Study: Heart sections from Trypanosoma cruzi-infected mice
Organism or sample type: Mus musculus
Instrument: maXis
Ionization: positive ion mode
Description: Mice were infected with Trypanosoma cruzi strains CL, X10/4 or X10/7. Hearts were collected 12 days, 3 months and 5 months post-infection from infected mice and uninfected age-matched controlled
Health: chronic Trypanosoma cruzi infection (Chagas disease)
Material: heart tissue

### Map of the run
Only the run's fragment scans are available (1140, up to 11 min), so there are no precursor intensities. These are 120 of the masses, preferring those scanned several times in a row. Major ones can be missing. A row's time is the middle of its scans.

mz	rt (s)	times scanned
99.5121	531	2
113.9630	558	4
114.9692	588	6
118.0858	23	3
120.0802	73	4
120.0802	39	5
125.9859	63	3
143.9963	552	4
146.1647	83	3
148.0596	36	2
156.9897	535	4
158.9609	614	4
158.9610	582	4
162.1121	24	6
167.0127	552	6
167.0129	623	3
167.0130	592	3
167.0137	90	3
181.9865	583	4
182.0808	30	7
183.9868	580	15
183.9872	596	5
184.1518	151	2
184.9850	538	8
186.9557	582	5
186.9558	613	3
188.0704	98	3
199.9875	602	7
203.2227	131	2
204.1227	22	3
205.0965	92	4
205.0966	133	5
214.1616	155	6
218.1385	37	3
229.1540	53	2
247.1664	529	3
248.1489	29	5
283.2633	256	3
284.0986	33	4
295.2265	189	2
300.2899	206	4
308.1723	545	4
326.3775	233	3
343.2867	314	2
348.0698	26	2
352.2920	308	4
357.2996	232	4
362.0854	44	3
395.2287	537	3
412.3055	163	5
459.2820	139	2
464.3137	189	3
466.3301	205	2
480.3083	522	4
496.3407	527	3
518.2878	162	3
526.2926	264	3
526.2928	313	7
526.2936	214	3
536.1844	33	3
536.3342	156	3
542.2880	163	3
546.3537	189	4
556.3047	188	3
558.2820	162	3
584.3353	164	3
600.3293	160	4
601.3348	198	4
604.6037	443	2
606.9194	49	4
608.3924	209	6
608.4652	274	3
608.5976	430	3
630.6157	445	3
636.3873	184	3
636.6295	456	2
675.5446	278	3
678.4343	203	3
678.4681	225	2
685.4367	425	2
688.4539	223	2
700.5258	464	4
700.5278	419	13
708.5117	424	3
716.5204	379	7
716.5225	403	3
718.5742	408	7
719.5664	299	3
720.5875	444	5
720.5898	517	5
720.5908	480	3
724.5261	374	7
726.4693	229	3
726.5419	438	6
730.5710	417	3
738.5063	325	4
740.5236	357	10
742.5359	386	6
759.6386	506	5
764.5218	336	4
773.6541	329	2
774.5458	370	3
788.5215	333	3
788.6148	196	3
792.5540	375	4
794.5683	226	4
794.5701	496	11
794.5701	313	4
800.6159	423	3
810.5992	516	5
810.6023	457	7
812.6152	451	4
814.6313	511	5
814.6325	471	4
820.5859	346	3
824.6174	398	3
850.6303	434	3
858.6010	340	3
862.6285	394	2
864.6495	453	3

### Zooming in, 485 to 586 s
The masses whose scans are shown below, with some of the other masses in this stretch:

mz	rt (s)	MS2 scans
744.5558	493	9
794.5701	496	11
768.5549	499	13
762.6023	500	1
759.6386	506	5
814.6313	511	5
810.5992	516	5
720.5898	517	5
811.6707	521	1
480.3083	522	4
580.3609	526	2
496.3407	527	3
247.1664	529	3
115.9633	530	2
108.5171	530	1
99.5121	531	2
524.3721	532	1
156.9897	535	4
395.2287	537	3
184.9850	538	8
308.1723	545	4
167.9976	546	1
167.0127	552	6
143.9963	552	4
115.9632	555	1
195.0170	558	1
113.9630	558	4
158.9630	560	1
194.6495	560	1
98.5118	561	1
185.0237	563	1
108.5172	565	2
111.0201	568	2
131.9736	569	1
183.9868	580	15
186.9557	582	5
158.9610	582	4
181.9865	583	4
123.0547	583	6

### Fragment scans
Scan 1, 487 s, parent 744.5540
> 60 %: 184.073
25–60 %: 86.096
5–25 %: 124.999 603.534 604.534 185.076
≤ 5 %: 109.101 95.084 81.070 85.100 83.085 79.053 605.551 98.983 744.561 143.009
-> The ion is C41H79NO8P+. (p = 0.99).
Peak formulas, by exact mass:
603.534: C39H71O4+ (loss of C2H8NO4P)
109.101: C8H13+
95.084: C7H11+
86.096: C5H12N+

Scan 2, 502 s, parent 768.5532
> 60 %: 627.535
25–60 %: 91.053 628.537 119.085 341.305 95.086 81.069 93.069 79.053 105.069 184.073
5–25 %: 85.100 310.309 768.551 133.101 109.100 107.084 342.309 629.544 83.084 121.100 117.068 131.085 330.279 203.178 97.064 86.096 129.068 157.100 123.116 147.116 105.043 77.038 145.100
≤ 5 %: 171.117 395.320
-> The ion is C43H79NO8P+. (p = 1.00).
Peak formulas, by exact mass:
768.551: C43H79NO8P+ precursor
627.535: C41H71O4+ (loss of C2H8NO4P)
341.305: C21H41O3+
330.279: C22H36NO+
310.309: C20H40NO+
203.178: C15H23+
171.117: C13H15+
157.100: C12H13+
147.116: C11H15+
145.100: C11H13+
133.101: C10H13+
131.085: C10H11+
129.068: C10H9+
123.116: C9H15+
121.100: C9H13+
119.085: C9H11+
117.068: C9H9+
109.100: C8H13+
107.084: C8H11+
105.069: C8H9+
97.064: C6H9O+
95.086: C7H11+
93.069: C7H9+
91.053: C7H7+
86.096: C5H12N+
85.100: C6H13+
83.084: C6H11+
81.069: C6H9+
79.053: C6H7+
77.038: C6H5+

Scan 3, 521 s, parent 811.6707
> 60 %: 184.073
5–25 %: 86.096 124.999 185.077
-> Lipid: SM 42:3;O2 (C47H91N2O6P, [M+H]+).
Peak formulas, by exact mass:
86.096: C5H12N+

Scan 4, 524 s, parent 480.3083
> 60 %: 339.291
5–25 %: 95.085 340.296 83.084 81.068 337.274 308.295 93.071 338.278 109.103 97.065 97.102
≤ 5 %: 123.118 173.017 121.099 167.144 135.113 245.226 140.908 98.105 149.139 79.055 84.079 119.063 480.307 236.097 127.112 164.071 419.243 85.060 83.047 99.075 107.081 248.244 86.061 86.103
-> Lipid: LPE 18:1 (C23H46NO7P, [M+H]+).
Peak formulas, by exact mass:
480.307: C23H47NO7P+ precursor
338.278: C17H41NO3P+ (loss of C6H6O4)
337.274: C21H37O3+
308.295: C20H38NO+ (loss of C3H9O6P)
123.118: C9H15+
121.099: C9H13+
97.102: C7H13+
97.065: C6H9O+
95.085: C7H11+
93.071: C7H9+
83.084: C6H11+
81.068: C6H9+

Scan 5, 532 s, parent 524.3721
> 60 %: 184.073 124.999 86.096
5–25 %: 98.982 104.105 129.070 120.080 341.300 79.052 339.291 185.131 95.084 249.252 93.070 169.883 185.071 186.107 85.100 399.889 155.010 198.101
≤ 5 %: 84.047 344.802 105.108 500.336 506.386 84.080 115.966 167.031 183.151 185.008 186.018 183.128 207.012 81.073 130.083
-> The ion is C26H55NO7P+. (p = 1.00).
Peak formulas, by exact mass:
341.300: C21H41O3+ (loss of C5H14NO4P)
185.131: C14H17+
155.010: C3H8O5P+
129.070: C10H9+
120.080: C8H10N+
95.084: C7H11+
93.070: C7H9+
86.096: C5H12N+
85.100: C6H13+
84.080: C5H10N+
79.052: C6H7+

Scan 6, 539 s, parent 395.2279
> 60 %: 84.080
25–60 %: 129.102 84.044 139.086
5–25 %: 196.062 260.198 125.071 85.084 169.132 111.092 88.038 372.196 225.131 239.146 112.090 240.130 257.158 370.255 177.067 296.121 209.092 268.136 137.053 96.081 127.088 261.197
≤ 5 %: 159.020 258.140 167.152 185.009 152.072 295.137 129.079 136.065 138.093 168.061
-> Small ions: 111.092 C6H11N2+, 96.081 C6H10N+, 88.038 C3H6NO2+, 84.080 C5H10N+, 84.044 C4H6NO+. Possible markers: 84.080 (lysine or pipecolate immonium), 84.044 (glutamate or glutamine fragment).

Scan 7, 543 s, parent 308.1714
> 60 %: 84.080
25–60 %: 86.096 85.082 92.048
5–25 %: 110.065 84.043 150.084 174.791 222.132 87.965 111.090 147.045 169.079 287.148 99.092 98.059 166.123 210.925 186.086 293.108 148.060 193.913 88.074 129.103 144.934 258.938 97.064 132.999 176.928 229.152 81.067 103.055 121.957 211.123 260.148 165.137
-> Formula candidates: C14H22N5O3+, score 0.14. Small ions: 166.123 C10H16NO+, 103.055 C8H7+, 99.092 C5H11N2+, 88.074 C4H10NO+, 86.096 C5H12N+, 84.080 C5H10N+. Possible markers: 86.096 (leucine or isoleucine immonium), 84.080 (lysine or pipecolate immonium).

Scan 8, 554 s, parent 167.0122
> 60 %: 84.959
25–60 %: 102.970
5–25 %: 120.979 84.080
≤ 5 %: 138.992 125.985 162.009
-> Reads as inorganic or metal-containing ion. (p = 0.80)

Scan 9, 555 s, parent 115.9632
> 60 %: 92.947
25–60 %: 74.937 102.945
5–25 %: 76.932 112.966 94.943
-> Reads as inorganic or metal-containing ion. A better scan would help confirm this. (p = 0.75)

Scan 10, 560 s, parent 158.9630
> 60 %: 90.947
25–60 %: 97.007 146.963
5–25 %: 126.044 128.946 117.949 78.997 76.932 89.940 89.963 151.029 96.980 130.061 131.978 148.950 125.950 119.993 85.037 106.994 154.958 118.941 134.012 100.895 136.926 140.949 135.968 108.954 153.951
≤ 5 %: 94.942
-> Reads as salt cluster ion. A better scan would help confirm this. (p = 0.71)

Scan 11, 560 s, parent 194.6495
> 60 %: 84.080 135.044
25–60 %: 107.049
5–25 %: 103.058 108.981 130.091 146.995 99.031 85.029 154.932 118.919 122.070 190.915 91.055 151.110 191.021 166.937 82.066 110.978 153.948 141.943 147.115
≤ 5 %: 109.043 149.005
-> Not annotated.

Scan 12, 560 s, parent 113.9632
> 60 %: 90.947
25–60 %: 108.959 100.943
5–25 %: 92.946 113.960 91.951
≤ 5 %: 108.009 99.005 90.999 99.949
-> Reads as inorganic or metal-containing ion. (p = 0.80)

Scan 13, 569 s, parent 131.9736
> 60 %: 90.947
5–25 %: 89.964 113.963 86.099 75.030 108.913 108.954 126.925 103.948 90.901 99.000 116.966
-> Reads as inorganic or metal-containing ion. A better scan would help confirm this. (p = 0.77)

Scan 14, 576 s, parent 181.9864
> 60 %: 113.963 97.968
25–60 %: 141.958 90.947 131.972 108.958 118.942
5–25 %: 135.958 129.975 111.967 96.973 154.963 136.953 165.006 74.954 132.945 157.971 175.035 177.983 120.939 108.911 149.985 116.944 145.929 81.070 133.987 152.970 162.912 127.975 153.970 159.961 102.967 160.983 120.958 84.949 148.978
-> Reads as inorganic or metal-containing ion. A better scan would help confirm this. (p = 0.78)

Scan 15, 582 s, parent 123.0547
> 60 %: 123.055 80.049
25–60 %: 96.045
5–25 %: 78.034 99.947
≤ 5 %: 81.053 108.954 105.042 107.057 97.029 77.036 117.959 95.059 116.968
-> Likely Nicotinamide, NC(=O)c1cccnc1 (C6H6N2O, [M+H]+). A better scan would help confirm this. (p = 0.86).
Candidates for C6H6N2O [M+H]+, with the chance of each:
Nicotinamide, NC(=O)c1cccnc1 (0.86)
other (0.14)
Peak formulas, by exact mass:
123.055: C6H7N2O+ precursor
96.045: C5H6NO+ (loss of HCN)
80.049: C5H6N+ (loss of HNCO)
78.034: C5H4N+ (loss of CH3NO)

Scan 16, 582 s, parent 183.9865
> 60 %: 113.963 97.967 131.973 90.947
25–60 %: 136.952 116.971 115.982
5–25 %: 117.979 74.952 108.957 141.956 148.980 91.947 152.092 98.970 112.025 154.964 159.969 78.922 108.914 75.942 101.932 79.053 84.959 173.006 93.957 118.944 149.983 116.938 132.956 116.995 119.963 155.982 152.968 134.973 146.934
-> Reads as inorganic or metal-containing ion. (p = 0.80)

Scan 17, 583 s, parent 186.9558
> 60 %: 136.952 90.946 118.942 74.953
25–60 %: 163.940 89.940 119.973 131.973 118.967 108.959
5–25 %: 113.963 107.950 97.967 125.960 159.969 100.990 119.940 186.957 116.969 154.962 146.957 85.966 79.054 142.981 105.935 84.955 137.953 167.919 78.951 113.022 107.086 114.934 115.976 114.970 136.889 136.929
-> Reads as inorganic or metal-containing ion. A better scan would help confirm this. (p = 0.78)

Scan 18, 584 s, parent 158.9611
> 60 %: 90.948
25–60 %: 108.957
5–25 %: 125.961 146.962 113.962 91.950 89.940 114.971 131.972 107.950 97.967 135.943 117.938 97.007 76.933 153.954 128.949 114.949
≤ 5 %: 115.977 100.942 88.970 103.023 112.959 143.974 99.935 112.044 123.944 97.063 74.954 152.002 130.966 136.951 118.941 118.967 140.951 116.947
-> Reads as inorganic or metal-containing ion. (p = 0.80)

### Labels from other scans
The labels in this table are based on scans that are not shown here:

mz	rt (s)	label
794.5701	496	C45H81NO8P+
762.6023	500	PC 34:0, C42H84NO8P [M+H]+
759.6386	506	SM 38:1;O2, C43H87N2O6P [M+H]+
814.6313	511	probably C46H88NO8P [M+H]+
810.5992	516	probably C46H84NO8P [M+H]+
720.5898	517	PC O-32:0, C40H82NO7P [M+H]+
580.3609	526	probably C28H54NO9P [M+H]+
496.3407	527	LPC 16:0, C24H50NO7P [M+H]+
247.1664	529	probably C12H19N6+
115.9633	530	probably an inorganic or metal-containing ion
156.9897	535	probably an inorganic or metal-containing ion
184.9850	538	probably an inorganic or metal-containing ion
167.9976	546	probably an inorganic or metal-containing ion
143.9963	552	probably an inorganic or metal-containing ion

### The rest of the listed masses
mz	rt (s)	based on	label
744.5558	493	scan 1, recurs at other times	C41H79NO8P+ (perhaps background, or a peak's tail)
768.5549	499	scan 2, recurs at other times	C43H79NO8P+ (perhaps background, or a peak's tail)
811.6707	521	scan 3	SM 42:3;O2, C47H91N2O6P [M+H]+
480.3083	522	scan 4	LPE 18:1, C23H46NO7P [M+H]+
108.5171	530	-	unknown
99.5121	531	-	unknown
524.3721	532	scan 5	C26H55NO7P+
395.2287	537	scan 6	unknown
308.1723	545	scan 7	unknown
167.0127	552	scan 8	probably an inorganic or metal-containing ion
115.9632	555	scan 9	probably an inorganic or metal-containing ion
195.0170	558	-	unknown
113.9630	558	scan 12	probably an inorganic or metal-containing ion
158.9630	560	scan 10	probably a salt cluster ion
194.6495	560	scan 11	unknown
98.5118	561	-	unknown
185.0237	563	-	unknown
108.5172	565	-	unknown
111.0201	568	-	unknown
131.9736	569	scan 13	probably an inorganic or metal-containing ion
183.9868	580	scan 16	probably an inorganic or metal-containing ion
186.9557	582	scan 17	probably an inorganic or metal-containing ion
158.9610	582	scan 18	probably an inorganic or metal-containing ion
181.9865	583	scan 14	probably an inorganic or metal-containing ion
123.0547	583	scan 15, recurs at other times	likely Nicotinamide, C6H6N2O [M+H]+ (perhaps background, or a peak's tail)